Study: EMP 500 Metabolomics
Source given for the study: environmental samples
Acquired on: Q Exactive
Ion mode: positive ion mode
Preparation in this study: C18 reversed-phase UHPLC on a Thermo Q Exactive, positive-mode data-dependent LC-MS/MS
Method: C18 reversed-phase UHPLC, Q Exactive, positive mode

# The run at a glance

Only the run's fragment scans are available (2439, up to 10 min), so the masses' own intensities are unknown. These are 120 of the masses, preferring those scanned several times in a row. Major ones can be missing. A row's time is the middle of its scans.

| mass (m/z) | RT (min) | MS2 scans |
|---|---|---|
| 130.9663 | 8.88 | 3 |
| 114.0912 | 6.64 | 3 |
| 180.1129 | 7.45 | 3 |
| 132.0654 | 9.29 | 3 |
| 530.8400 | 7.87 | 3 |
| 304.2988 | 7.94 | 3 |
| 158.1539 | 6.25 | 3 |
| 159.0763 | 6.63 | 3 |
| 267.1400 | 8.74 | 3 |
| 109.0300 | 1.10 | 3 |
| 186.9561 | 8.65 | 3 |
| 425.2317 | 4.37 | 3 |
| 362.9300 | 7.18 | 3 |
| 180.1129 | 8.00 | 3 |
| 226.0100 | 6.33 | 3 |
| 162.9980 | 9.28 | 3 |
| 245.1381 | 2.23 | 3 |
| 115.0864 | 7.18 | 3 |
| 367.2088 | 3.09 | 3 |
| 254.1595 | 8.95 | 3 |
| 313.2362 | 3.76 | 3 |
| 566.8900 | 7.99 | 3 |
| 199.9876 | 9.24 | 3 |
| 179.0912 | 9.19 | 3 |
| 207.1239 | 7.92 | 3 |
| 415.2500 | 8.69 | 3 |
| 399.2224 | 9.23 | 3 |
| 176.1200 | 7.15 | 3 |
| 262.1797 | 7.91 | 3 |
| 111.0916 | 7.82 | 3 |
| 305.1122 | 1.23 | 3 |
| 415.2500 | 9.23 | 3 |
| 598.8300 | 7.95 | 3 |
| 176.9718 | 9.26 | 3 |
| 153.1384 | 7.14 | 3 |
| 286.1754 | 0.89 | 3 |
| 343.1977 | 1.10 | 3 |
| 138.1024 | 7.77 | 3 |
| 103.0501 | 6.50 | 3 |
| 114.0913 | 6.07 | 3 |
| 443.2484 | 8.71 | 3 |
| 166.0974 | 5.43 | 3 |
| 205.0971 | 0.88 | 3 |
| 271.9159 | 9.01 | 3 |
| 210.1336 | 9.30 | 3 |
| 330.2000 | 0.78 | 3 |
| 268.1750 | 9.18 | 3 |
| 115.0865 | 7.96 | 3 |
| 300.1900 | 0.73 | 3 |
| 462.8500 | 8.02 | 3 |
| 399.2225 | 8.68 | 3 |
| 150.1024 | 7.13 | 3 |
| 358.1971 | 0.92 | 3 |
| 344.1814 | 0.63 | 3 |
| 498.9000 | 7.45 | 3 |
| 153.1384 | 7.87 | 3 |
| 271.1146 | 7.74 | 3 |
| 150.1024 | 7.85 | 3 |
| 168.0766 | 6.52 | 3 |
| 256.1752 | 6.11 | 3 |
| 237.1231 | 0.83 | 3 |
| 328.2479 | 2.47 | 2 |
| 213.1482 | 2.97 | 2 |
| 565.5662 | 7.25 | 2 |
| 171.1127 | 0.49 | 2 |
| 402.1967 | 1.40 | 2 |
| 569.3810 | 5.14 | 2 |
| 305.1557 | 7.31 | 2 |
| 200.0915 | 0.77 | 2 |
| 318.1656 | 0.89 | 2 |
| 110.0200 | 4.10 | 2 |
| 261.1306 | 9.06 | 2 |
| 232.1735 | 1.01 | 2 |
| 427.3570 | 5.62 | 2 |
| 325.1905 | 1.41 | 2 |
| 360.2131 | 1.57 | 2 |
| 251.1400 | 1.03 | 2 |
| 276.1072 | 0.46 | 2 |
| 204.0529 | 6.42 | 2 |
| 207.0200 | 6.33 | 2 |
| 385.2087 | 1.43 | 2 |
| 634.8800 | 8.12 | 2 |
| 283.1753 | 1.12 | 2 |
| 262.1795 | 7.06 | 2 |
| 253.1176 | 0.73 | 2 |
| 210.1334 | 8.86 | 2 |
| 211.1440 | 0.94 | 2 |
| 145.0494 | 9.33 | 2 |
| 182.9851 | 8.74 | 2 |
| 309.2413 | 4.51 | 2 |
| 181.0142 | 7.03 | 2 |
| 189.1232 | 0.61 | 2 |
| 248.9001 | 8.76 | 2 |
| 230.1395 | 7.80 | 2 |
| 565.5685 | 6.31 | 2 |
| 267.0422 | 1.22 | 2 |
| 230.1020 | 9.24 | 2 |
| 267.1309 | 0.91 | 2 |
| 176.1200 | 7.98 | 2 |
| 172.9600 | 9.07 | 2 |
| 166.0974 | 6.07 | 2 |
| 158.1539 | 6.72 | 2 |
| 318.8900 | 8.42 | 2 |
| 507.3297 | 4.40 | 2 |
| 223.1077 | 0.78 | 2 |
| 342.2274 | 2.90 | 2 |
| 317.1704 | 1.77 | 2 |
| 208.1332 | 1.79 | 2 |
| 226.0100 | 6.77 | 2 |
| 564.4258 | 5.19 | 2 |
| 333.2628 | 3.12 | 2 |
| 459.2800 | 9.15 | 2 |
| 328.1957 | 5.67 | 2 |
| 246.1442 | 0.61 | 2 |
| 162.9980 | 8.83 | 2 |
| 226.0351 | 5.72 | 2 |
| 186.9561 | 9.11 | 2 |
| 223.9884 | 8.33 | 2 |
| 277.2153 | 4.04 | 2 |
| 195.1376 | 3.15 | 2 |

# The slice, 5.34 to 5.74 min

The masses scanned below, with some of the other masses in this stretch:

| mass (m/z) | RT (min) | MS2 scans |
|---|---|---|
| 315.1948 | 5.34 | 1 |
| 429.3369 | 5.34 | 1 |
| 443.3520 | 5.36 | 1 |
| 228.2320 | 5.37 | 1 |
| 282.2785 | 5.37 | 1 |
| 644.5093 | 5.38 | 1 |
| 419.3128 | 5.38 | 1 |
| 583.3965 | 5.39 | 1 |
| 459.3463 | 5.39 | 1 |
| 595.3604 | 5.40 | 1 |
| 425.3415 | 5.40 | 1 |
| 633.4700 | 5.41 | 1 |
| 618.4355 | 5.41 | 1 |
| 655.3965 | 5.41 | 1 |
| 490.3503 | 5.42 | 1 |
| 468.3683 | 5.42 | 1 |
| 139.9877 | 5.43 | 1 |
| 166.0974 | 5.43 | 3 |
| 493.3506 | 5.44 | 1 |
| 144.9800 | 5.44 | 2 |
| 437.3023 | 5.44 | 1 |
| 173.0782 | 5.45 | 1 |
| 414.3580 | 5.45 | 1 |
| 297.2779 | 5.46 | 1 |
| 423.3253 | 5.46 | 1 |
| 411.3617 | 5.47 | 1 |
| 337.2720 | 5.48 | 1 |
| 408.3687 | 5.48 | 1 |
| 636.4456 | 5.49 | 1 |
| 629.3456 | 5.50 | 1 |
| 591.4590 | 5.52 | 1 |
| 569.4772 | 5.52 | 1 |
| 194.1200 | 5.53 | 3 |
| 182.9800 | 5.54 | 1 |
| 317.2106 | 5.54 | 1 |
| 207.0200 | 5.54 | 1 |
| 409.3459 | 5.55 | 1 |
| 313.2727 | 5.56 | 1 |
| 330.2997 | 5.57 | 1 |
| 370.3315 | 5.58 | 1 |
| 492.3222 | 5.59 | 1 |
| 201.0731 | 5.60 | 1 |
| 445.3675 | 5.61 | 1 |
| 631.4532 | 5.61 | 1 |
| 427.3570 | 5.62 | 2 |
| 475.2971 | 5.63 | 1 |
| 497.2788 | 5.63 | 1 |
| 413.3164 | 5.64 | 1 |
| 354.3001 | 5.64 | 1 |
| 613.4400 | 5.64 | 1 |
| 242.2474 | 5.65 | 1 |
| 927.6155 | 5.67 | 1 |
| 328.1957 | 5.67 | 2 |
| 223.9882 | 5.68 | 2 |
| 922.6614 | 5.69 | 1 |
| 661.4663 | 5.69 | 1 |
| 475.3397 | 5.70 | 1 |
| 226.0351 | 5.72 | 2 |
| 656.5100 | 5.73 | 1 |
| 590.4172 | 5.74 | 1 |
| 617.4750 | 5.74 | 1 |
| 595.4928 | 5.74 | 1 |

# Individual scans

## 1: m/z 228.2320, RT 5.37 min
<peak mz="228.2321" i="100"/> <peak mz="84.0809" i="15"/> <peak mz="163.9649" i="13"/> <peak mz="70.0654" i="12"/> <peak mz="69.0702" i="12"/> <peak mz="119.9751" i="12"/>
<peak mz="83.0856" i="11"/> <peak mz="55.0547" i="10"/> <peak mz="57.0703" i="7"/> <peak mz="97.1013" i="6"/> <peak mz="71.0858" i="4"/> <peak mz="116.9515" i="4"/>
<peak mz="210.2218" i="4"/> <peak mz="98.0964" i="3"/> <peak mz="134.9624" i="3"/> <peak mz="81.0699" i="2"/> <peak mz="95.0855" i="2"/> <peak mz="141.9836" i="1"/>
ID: Likely formula C14H29NO ([M+H]+, ion C14H30NO+). Confidence 0.89.
Peak assignments: 55.0547: C4H7+ (C10H23NO lost) | 57.0703: C4H9+ (C10H21NO lost) | 69.0702: C5H9+ (C9H21NO lost) | 70.0654: C4H8N+ (C10H22O lost) | 71.0858: C5H11+ (C9H19NO lost) | 81.0699: C6H9+ | 83.0856: C6H11+ (C8H19NO lost) | 84.0809: C5H10N+ (C9H20O lost) | 95.0855: C7H11+ | 97.1013: C7H13+ (C7H17NO lost) | 98.0964: C6H12N+ (C8H18O lost) | 210.2218: C14H28N+ (H2O lost) | 228.2321: C14H30NO+ (precursor)

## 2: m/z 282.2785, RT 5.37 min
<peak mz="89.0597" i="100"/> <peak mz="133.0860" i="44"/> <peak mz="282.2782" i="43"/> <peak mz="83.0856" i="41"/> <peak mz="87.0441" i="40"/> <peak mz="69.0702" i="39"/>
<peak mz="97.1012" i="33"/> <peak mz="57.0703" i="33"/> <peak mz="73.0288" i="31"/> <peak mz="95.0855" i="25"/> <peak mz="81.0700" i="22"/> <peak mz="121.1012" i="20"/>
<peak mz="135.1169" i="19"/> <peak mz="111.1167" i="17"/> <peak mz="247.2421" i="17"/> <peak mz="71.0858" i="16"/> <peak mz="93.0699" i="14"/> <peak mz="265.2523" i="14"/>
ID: Composition C18H36NO+; not identified further. Confidence 1.00.
Peak assignments: 57.0703: C4H9+ | 69.0702: C5H9+ | 71.0858: C5H11+ | 81.0700: C6H9+ | 83.0856: C6H11+ (C12H25NO lost) | 93.0699: C7H9+ | 95.0855: C7H11+ (C11H25NO lost) | 97.1012: C7H13+ (C11H23NO lost) | 111.1167: C8H15+ (C10H21NO lost) | 121.1012: C9H13+ | 135.1169: C10H15+ | 247.2421: C18H31+ (H2O + NH3 lost) | 265.2523: C18H33O+ (NH3 lost) | 282.2782: C18H36NO+ (precursor)

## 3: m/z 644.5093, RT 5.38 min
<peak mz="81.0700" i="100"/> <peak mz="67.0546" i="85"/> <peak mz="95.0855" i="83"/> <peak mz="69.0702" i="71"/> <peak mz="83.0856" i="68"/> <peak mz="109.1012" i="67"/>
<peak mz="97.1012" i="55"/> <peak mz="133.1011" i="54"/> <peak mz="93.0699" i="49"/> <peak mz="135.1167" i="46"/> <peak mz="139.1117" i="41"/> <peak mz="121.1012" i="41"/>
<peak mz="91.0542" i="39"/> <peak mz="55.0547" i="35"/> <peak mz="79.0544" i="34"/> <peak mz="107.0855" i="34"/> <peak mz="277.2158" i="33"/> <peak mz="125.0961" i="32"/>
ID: Likely formula C36H66O8 ([M+NH4]+, ion C36H70NO8+). Confidence 0.90.
Peak assignments: 55.0547: C4H7+ | 67.0546: C5H7+ | 69.0702: C5H9+ | 79.0544: C6H7+ | 81.0700: C6H9+ | 83.0856: C6H11+ | 91.0542: C7H7+ | 93.0699: C7H9+ | 95.0855: C7H11+ | 97.1012: C7H13+ | 107.0855: C8H11+ | 109.1012: C8H13+ | 121.1012: C9H13+ | 125.0961: C8H13O+ | 133.1011: C10H13+ | 135.1167: C10H15+ | 139.1117: C9H15O+ | 277.2158: C18H29O2+

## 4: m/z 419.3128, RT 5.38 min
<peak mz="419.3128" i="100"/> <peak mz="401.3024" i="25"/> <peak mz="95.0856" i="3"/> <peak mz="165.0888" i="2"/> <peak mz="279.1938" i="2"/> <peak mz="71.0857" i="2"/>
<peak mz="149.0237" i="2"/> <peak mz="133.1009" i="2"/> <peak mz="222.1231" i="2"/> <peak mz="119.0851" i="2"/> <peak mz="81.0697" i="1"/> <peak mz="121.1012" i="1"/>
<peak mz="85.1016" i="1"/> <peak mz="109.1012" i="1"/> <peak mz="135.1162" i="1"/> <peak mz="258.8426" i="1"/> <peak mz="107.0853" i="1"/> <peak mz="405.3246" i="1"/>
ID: Tentative composition C24H44NaO4+. Confidence 0.79.
Peak assignments: 71.0857: C5H11+ | 81.0697: C6H9+ | 85.1016: C6H13+ | 95.0856: C7H11+ | 107.0853: C8H11+ | 109.1012: C8H13+ | 119.0851: C9H11+ | 121.1012: C9H13+ | 133.1009: C10H13+ | 135.1162: C10H15+ | 165.0888: C8H14NaO2+ | 401.3024: C24H42NaO3+ (H2O lost) | 419.3128: C24H44NaO4+ (precursor)

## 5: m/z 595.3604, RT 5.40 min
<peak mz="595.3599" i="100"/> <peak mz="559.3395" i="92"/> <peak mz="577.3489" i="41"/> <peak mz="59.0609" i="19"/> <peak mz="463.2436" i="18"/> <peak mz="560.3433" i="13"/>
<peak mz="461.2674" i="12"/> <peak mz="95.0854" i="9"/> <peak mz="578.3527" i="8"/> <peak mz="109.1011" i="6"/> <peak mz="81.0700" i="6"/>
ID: Tentative composition C34H52NaO7+. Confidence 0.80.
Peak assignments: 81.0700: C6H9+ | 95.0854: C7H11+ | 109.1011: C8H13+ | 461.2674: C28H38NaO4+ (C6H14O3 lost) | 463.2436: C27H36NaO5+ (C7H16O2 lost) | 577.3489: C34H50NaO6+ (H2O lost) | 595.3599: C34H52NaO7+ (precursor)

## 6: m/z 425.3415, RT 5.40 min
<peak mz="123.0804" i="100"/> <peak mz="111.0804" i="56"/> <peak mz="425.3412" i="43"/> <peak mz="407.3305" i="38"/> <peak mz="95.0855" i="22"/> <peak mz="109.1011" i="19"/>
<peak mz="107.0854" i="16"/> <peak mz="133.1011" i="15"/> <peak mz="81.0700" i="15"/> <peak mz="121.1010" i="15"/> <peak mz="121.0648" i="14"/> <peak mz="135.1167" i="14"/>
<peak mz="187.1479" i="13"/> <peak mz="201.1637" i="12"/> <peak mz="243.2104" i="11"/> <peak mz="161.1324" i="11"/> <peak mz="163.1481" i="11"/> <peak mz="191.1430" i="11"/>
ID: Composition C29H45O2+; not identified further. Confidence 1.00.
Peak assignments: 81.0700: C6H9+ | 95.0855: C7H11+ | 107.0854: C8H11+ | 109.1011: C8H13+ | 111.0804: C7H11O+ | 121.0648: C8H9O+ | 121.1010: C9H13+ | 123.0804: C8H11O+ | 133.1011: C10H13+ | 135.1167: C10H15+ | 161.1324: C12H17+ | 163.1481: C12H19+ | 187.1479: C14H19+ | 191.1430: C13H19O+ | 201.1637: C15H21+ | 243.2104: C18H27+ (C11H18O2 lost) | 407.3305: C29H43O+ (H2O lost) | 425.3412: C29H45O2+ (precursor)

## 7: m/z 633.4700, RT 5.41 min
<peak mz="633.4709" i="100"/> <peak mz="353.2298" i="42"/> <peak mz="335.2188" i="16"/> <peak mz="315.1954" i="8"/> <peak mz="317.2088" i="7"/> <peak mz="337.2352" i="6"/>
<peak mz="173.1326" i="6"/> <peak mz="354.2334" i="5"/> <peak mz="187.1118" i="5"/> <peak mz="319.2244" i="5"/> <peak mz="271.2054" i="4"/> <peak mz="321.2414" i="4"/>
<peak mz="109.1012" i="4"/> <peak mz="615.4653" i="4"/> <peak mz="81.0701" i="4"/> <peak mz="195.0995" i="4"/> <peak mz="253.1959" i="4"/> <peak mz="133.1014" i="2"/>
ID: Small ions: 173.1326 C13H17+, 133.1014 C10H13+, 109.1012 C8H13+, 81.0701 C6H9+.

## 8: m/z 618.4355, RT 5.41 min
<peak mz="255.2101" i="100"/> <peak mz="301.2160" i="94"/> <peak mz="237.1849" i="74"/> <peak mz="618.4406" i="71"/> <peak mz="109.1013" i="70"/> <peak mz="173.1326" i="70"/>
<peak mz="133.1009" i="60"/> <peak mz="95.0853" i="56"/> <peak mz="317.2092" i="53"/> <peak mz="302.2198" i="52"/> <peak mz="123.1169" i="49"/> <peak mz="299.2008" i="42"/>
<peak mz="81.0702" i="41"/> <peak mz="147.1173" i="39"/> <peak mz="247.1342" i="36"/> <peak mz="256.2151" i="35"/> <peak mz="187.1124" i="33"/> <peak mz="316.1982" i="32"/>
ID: Small ions: 173.1326 C13H17+, 147.1173 C11H15+, 133.1009 C10H13+, 123.1169 C9H15+, 109.1013 C8H13+, 95.0853 C7H11+, 81.0702 C6H9+.

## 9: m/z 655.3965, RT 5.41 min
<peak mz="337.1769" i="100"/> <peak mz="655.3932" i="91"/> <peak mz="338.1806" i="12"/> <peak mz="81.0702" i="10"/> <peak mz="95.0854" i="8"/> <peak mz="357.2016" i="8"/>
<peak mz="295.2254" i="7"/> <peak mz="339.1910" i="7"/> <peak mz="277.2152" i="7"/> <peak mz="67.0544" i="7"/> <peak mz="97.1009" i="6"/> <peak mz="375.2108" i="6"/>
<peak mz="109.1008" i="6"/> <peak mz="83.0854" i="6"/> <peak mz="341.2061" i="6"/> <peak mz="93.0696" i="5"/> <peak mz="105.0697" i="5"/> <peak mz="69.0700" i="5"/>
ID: Tentative composition C40H56NaO6+. Confidence 0.57.
Peak assignments: 67.0544: C5H7+ | 69.0700: C5H9+ | 81.0702: C6H9+ | 83.0854: C6H11+ | 93.0696: C7H9+ | 95.0854: C7H11+ | 97.1009: C7H13+ | 105.0697: C8H9+ | 109.1008: C8H13+ | 337.1769: C20H26NaO3+ | 339.1910: C20H28NaO3+ | 357.2016: C20H30NaO4+ | 655.3932: C40H56NaO6+ (precursor)

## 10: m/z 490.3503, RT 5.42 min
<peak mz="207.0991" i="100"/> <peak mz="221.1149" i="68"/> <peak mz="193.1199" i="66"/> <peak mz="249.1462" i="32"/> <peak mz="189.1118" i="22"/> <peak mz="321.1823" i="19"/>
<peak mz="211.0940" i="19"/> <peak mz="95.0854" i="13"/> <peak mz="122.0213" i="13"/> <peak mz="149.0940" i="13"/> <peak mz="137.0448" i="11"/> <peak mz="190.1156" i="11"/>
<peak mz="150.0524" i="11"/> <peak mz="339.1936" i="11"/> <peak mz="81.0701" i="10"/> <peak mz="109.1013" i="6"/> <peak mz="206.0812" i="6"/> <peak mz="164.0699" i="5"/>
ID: Tentative composition C27H49NNaO5+. Confidence 0.57.
Peak assignments: 81.0701: C6H9+ | 95.0854: C7H11+ | 109.1013: C8H13+ | 122.0213: C4H5NNaO2+ | 137.0448: C4H9O5+ | 149.0940: C8H14NaO+ | 150.0524: C6H9NNaO2+ | 164.0699: C9H10NO2+ | 189.1118: C9H17O4+ | 193.1199: C10H18NaO2+ | 206.0812: C11H12NO3+ | 207.0991: C10H16NaO3+ | 211.0940: C9H16NaO4+ | 221.1149: C11H18NaO3+ | 249.1462: C13H22NaO3+

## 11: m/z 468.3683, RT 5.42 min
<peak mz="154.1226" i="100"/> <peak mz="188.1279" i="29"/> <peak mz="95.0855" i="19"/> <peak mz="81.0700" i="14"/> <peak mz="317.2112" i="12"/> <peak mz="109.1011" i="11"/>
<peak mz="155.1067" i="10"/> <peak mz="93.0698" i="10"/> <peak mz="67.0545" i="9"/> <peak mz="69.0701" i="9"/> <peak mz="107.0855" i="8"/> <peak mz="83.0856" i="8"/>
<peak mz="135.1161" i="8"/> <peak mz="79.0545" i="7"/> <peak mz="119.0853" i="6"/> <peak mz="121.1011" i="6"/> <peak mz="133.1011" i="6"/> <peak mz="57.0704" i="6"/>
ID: Tentative composition C27H50NO5+. A better scan would help confirm this. Confidence 0.69.
Peak assignments: 57.0704: C4H9+ | 67.0545: C5H7+ | 69.0701: C5H9+ | 79.0545: C6H7+ | 81.0700: C6H9+ | 83.0856: C6H11+ | 93.0698: C7H9+ | 95.0855: C7H11+ | 107.0855: C8H11+ | 109.1011: C8H13+ | 119.0853: C9H11+ | 121.1011: C9H13+ | 133.1011: C10H13+ | 135.1161: C10H15+ | 154.1226: C9H16NO+ | 155.1067: C9H15O2+ | 188.1279: C9H18NO3+

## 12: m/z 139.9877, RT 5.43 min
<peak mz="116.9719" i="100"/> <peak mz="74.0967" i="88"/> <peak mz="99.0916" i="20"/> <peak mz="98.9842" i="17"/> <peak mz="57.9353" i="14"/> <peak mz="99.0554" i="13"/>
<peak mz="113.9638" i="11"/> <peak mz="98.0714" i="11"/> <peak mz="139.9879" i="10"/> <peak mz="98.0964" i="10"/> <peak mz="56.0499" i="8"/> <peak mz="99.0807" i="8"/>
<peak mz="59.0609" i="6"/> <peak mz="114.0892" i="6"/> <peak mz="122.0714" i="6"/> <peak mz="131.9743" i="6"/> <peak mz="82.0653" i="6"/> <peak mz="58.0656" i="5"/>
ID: Reads as inorganic or metal-containing ion. A better scan would help confirm this. Confidence 0.78.

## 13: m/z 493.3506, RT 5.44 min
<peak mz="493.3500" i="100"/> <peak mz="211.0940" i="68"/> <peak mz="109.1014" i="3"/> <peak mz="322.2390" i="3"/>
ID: Likely formula C27H50O6 ([M+Na]+, ion C27H50NaO6+). Confidence 0.77.
Peak assignments: 109.1014: C8H13+ | 211.0940: C9H16NaO4+ | 493.3500: C27H50NaO6+ (precursor)
Candidates for C27H50O6 [M+Na]+, with the chance of each: 0.27 12-(8-carboxyoctanoyloxy)octadecanoic acid, CCCCCCC(CCCCCCCCCCC(=O)O)OC(=O)CCCCCCCC(=O)O | 0.73 none of these

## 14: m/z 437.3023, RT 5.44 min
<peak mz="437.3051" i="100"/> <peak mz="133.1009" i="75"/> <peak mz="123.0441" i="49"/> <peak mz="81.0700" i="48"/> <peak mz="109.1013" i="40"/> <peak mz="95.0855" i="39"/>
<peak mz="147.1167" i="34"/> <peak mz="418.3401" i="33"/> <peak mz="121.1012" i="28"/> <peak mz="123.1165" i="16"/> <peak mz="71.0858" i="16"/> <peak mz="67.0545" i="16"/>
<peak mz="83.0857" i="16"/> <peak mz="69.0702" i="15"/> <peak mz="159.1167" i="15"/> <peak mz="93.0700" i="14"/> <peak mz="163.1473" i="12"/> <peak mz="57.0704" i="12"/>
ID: Tentative composition C29H41O3+. A better scan would help confirm this. Confidence 0.67.
Peak assignments: 57.0704: C4H9+ | 67.0545: C5H7+ | 69.0702: C5H9+ | 71.0858: C5H11+ | 81.0700: C6H9+ | 83.0857: C6H11+ | 93.0700: C7H9+ | 95.0855: C7H11+ | 109.1013: C8H13+ | 121.1012: C9H13+ | 123.0441: C7H7O2+ | 123.1165: C9H15+ | 133.1009: C10H13+ | 147.1167: C11H15+ | 159.1167: C12H15+ | 163.1473: C12H19+ | 437.3051: C29H41O3+ (precursor)

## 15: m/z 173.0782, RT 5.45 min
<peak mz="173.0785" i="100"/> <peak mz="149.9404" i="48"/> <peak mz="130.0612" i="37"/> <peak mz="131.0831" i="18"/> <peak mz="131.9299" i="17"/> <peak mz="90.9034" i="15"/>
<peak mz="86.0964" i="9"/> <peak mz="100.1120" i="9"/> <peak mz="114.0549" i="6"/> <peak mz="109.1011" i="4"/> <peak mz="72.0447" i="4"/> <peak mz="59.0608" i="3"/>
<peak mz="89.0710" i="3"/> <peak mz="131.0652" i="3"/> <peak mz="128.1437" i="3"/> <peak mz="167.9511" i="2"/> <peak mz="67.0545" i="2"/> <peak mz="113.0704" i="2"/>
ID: Small ions: 114.0549 C5H8NO2+.

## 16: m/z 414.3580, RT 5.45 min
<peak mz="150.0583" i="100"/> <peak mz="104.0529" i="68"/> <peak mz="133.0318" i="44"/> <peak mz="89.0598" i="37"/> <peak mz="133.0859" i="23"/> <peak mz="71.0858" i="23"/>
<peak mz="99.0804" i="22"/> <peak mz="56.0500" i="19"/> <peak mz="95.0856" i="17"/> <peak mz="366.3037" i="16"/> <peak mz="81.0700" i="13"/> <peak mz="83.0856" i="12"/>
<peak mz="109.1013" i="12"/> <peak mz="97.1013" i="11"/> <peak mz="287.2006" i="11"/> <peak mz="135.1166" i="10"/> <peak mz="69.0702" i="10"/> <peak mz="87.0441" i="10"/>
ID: Tentative composition C24H48NO4+. A better scan would help confirm this.

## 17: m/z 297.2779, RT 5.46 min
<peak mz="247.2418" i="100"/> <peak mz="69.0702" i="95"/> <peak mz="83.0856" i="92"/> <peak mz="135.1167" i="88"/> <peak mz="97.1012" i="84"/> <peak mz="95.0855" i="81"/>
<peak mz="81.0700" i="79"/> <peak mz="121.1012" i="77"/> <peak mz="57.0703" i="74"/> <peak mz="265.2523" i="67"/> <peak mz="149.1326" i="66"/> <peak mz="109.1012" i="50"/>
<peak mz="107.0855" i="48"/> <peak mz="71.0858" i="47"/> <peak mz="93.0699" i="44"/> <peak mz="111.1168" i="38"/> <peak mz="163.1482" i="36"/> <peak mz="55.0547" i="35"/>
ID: A weak lead: FA 18:1 methyl ester, C19H36O2, [M+H]+. Confidence 0.65.
Peak assignments: 55.0547: C4H7+ | 57.0703: C4H9+ | 69.0702: C5H9+ | 71.0858: C5H11+ | 81.0700: C6H9+ | 83.0856: C6H11+ | 93.0699: C7H9+ | 95.0855: C7H11+ | 97.1012: C7H13+ | 107.0855: C8H11+ | 109.1012: C8H13+ (C11H24O2 lost) | 111.1168: C8H15+ (C11H22O2 lost) | 121.1012: C9H13+ | 135.1167: C10H15+ | 149.1326: C11H17+ | 163.1482: C12H19+ | 247.2418: C18H31+ | 265.2523: C18H33O+ (CH4O lost)

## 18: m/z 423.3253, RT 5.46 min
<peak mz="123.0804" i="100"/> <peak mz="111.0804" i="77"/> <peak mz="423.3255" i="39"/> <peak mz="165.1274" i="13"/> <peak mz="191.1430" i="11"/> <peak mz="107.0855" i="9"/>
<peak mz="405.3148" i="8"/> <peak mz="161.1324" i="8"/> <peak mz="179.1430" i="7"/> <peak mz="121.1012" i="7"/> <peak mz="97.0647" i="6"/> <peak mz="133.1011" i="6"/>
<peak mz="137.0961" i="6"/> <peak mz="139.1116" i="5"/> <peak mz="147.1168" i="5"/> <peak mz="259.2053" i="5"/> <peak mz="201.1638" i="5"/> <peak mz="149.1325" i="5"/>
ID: Likely formula C29H42O2 ([M+H]+, ion C29H43O2+). Confidence 0.76.
Peak assignments: 97.0647: C6H9O+ | 107.0855: C8H11+ | 111.0804: C7H11O+ | 121.1012: C9H13+ | 123.0804: C8H11O+ | 133.1011: C10H13+ | 137.0961: C9H13O+ | 139.1116: C9H15O+ | 147.1168: C11H15+ | 149.1325: C11H17+ | 161.1324: C12H17+ | 165.1274: C11H17O+ | 179.1430: C12H19O+ | 191.1430: C13H19O+ | 201.1638: C15H21+ | 259.2053: C18H27O+ (C11H16O lost) | 405.3148: C29H41O+ (H2O lost) | 423.3255: C29H43O2+ (precursor)
Candidates for C29H42O2 [M+H]+, with the chance of each: 0.46 C=C(C)C1CCC2(C=O)CCC3(C)C(CCC4C5(C)CCC(=O)C(C)=C5CCC43C)C12 | 0.54 none of these

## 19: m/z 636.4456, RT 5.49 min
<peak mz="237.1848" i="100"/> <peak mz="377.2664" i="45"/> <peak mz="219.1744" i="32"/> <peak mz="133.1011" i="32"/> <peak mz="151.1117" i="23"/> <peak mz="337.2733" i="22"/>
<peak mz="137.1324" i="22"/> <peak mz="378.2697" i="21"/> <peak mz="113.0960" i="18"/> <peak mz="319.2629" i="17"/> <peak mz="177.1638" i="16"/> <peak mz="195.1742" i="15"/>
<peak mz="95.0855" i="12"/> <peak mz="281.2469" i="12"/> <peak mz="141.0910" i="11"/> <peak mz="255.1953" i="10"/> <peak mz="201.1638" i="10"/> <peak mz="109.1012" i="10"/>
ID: Tentative composition C36H62NO8+. Confidence 0.54.
Peak assignments: 95.0855: C7H11+ | 109.1012: C8H13+ | 113.0960: C7H13O+ | 133.1011: C10H13+ | 137.1324: C10H17+ | 141.0910: C8H13O2+ | 151.1117: C10H15O+ | 177.1638: C13H21+ | 195.1742: C13H23O+ | 201.1638: C15H21+ | 219.1744: C15H23O+ | 237.1848: C15H25O2+ | 255.1953: C15H27O3+ | 281.2469: C18H33O2+ | 319.2629: C21H35O2+ | 337.2733: C21H37O3+ | 377.2664: C23H37O4+

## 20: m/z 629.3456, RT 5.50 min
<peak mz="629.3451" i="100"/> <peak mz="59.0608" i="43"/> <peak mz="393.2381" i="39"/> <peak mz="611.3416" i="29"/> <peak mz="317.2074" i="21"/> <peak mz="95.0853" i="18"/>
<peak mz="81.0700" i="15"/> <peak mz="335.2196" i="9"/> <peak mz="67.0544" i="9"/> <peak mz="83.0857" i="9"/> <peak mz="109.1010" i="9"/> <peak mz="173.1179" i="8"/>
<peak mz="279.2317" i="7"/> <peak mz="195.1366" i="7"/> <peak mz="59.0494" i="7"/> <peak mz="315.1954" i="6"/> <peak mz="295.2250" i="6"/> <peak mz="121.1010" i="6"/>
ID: Small ions: 173.1179 C9H17O3+, 121.1010 C9H13+, 109.1010 C8H13+, 95.0853 C7H11+, 83.0857 C6H11+, 81.0700 C6H9+, 67.0544 C5H7+, 59.0608 C2H7N2+, 59.0494 C3H7O+.

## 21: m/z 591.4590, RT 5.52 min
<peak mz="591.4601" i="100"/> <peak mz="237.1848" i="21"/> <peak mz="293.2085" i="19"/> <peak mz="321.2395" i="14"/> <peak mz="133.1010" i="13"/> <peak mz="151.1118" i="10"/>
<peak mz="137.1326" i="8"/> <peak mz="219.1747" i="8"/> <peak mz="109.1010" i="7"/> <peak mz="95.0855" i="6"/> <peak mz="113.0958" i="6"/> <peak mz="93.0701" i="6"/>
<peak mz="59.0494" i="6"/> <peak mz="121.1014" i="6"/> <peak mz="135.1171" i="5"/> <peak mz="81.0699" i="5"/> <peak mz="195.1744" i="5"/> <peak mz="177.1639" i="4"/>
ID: Tentative formulas, best first: C34H64NaO6+ 0.12. Small ions: 137.1326 C10H17+, 135.1171 C10H15+, 133.1010 C10H13+, 121.1014 C9H13+, 109.1010 C8H13+, 95.0855 C7H11+, 93.0701 C7H9+, 81.0699 C6H9+, 59.0494 C3H7O+.

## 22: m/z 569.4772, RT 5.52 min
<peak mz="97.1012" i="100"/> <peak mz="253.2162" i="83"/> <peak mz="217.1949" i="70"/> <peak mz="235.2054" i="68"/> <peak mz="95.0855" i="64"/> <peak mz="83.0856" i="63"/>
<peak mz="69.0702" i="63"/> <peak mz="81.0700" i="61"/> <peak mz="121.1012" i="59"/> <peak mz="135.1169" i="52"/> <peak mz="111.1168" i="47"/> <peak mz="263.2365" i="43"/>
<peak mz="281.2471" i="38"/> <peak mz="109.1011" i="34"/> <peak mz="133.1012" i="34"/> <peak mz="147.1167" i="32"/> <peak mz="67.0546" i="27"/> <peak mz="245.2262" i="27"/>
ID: Tentative formulas, best first: C34H65O6+ 0.75. The first would be C34H64O6 as [M+H]+. Under C34H65O6+: assigned ions: 281.2471 C18H33O2+, 263.2365 C18H31O+, 253.2162 C16H29O2+, 245.2262 C18H29+, 235.2054 C16H27O+, 217.1949 C16H25+, 147.1167 C11H15+, 135.1169 C10H15+, 133.1012 C10H13+, 121.1012 C9H13+, 111.1168 C8H15+, 109.1011 C8H13+, 97.1012 C7H13+, 95.0855 C7H11+, 83.0856 C6H11+, 81.0700 C6H9+, 69.0702 C5H9+, 67.0546 C5H7+.

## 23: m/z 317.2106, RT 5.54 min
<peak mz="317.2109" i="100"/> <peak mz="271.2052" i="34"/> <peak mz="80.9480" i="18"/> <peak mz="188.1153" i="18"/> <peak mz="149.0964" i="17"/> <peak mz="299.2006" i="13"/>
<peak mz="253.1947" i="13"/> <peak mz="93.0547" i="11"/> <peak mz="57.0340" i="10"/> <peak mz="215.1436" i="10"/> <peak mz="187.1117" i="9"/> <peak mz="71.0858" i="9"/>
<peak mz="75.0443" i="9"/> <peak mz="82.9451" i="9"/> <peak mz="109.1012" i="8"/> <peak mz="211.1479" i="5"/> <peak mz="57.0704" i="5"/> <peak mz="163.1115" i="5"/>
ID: Likely formula C20H28O3 ([M+H]+, ion C20H29O3+). Confidence 0.84.
Peak assignments: 57.0340: C3H5O+ | 57.0704: C4H9+ | 71.0858: C5H11+ | 75.0443: C3H7O2+ | 93.0547: C3H9O3+ | 109.1012: C8H13+ | 149.0964: C10H13O+ (C10H16O2 lost) | 163.1115: C11H15O+ (C9H14O2 lost) | 187.1117: C13H15O+ (C7H14O2 lost) | 211.1479: C16H19+ (C4H10O3 lost) | 215.1436: C15H19O+ (C5H10O2 lost) | 253.1947: C19H25+ (CH2O2 + H2O lost) | 271.2052: C19H27O+ (CH2O2 lost) | 299.2006: C20H27O2+ (H2O lost) | 317.2109: C20H29O3+ (precursor)
Candidates, with the chance of each: 0.08 7-oxo-13-epi-pimara-8,15-dien-18-oic acid, C=CC1(C)CCC2=C(C1)C(=O)CC1C(C)(C(=O)O)CCCC21C as [M+H]+ | 0.05 C=C1C(=O)C23CCC1CC2C1(C)CCCC(C)(C(=O)O)C1CC3 as [M+H]+ | 0.05 C=CC1(C)CC2CCC3C(C)(C(=O)O)CCCC3(C)C2=CC1=O as [M+H]+ | 0.05 C=C1C(=O)C23CCC4C(C)(C(=O)O)CCCC4(C)C2CCC1C3 as [M+H]+ | 0.03 CC(C)C1(O)C=C2C(=O)CC3C(C)(C(=O)O)CCCC3(C)C2CC1 as [M+H-H2O]+ | 0.74 none of these

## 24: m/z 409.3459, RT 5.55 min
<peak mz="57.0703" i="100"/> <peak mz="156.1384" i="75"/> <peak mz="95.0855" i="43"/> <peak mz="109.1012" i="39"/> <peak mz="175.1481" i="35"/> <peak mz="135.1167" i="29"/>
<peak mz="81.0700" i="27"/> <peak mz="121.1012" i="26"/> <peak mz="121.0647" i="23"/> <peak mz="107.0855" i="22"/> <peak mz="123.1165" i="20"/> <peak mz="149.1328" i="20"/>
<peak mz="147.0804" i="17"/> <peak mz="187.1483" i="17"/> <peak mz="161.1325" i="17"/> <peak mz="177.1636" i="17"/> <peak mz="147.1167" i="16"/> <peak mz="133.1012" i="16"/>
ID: Composition C29H45O+; not identified further. Confidence 0.99.
Peak assignments: 57.0703: C4H9+ | 81.0700: C6H9+ | 95.0855: C7H11+ | 107.0855: C8H11+ | 109.1012: C8H13+ | 121.0647: C8H9O+ | 121.1012: C9H13+ | 123.1165: C9H15+ | 133.1012: C10H13+ | 135.1167: C10H15+ | 147.0804: C10H11O+ | 147.1167: C11H15+ | 149.1328: C11H17+ | 161.1325: C12H17+ | 175.1481: C13H19+ | 177.1636: C13H21+ | 187.1483: C14H19+

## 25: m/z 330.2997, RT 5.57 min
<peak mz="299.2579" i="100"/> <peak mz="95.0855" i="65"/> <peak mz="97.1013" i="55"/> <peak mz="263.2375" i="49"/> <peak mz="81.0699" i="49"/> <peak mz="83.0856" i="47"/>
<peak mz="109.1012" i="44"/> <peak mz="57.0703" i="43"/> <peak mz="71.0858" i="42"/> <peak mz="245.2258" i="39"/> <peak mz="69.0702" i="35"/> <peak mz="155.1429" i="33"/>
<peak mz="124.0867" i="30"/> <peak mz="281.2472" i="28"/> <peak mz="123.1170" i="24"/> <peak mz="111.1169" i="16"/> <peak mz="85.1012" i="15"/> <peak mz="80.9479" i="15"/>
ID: Composition C19H40NO3+; not identified further. Confidence 1.00.
Peak assignments: 57.0703: C4H9+ | 69.0702: C5H9+ | 71.0858: C5H11+ | 81.0699: C6H9+ | 83.0856: C6H11+ | 85.1012: C6H13+ | 95.0855: C7H11+ | 97.1013: C7H13+ | 109.1012: C8H13+ | 111.1169: C8H15+ | 123.1170: C9H15+ | 155.1429: C10H19O+ (C9H21NO2 lost) | 245.2258: C18H29+ | 263.2375: C18H31O+ | 281.2472: C18H33O2+ | 299.2579: C18H35O3+ (CH5N lost)

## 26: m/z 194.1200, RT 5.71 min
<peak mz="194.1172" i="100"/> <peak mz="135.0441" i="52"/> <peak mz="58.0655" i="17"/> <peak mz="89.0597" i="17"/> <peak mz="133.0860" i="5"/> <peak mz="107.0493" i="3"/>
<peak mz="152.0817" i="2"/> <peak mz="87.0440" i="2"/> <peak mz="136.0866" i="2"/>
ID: Likely formula C11H15NO2 ([M+H]+, ion C11H16NO2+). Confidence 0.89.
Peak assignments: 58.0655: C3H8N+ (C8H8O2 lost) | 87.0440: C4H7O2+ (C7H9N lost) | 107.0493: C7H7O+ (C4H9NO lost) | 135.0441: C8H7O2+ (C3H9N lost) | 194.1172: C11H16NO2+ (precursor)

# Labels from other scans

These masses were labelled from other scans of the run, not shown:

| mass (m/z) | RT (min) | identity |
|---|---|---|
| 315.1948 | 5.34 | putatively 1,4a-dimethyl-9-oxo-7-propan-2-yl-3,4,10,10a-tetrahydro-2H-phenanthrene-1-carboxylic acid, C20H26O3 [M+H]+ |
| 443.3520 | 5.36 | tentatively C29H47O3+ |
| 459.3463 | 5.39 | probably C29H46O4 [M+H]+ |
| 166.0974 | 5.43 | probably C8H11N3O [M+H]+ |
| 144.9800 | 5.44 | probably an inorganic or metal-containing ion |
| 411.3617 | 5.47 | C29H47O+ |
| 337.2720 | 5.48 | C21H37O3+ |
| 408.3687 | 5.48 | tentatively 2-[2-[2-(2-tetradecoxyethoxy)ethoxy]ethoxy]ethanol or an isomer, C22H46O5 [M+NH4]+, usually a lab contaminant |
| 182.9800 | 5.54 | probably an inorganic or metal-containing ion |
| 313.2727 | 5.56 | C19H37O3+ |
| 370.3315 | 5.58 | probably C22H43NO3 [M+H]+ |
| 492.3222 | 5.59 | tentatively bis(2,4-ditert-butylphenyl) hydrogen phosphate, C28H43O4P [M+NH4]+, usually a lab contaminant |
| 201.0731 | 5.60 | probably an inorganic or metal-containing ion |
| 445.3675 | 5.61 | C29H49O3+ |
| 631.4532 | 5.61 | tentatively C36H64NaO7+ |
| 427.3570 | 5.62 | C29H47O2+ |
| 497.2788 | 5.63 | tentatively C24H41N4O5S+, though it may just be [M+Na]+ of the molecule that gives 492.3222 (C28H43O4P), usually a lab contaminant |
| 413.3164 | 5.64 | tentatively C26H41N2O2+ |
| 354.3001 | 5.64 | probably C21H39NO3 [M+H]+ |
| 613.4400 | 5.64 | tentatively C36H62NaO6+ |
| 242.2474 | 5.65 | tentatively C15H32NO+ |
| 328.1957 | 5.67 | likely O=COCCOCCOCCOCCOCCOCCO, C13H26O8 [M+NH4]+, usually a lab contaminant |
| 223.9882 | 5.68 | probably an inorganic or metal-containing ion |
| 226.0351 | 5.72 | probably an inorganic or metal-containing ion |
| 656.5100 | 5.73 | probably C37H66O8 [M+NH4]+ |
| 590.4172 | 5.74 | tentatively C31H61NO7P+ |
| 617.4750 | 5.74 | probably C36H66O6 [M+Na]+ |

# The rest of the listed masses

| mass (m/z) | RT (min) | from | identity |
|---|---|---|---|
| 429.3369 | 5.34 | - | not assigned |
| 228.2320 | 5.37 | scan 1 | probably C14H29NO [M+H]+ |
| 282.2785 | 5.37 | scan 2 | C18H36NO+ |
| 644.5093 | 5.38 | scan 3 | probably C36H66O8 [M+NH4]+ |
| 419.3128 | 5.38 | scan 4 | tentatively C24H44NaO4+ |
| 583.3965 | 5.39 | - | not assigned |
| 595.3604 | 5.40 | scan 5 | tentatively C34H52NaO7+ |
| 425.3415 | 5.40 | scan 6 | C29H45O2+ |
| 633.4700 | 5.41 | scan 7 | not assigned |
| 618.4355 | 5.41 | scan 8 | not assigned |
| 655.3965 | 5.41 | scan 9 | tentatively C40H56NaO6+ |
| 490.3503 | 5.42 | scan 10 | tentatively C27H49NNaO5+ |
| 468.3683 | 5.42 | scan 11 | tentatively C27H50NO5+ |
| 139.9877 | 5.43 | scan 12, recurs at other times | probably an inorganic or metal-containing ion (perhaps background, or a peak's tail) |
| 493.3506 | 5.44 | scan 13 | probably C27H50O6 [M+Na]+ |
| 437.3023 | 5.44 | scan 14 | tentatively C29H41O3+ |
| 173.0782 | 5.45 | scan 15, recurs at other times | not assigned (perhaps background, or a peak's tail) |
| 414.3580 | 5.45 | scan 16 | tentatively C24H48NO4+ |
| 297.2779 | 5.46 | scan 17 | tentatively FA 18:1 methyl ester, C19H36O2 [M+H]+ |
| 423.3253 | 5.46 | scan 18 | probably C29H42O2 [M+H]+ |
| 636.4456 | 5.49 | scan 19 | tentatively C36H62NO8+ |
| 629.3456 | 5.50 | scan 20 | not assigned |
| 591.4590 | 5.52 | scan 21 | not assigned |
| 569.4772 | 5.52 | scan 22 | not assigned |
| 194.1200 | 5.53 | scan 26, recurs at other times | probably C11H15NO2 [M+H]+ (perhaps background, or a peak's tail) |
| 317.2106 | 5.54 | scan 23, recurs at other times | probably C20H28O3 [M+H]+ (perhaps background, or a peak's tail) |
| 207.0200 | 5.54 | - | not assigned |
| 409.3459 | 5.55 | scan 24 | C29H45O+ |
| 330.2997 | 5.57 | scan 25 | C19H40NO3+ |
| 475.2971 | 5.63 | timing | probably [M+H]+ of the molecule that gives 492.3222 (C28H43O4P), usually a lab contaminant |
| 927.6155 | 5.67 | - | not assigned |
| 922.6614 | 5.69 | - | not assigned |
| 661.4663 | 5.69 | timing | probably [M+Na]+ of the molecule that gives 656.5100 (C37H66O8) |
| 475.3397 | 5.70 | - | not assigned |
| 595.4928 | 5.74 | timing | probably [M+H]+ of the molecule that gives 617.4750 (C36H66O6) |

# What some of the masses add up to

- At 5.59 min, 2 masses probably come from one molecule, tentatively bis(2,4-ditert-butylphenyl) hydrogen phosphate (C28H43O4P), usually a lab contaminant: 492.3222 [M+NH4]+ and 475.2971 [M+H]+.
- At 5.73 min, 2 masses probably come from one molecule, C37H66O8: 656.5100 [M+NH4]+ and 661.4663 [M+Na]+.
- At 5.74 min, 2 masses probably come from one molecule, C36H66O6: 617.4750 [M+Na]+ and 595.4928 [M+H]+.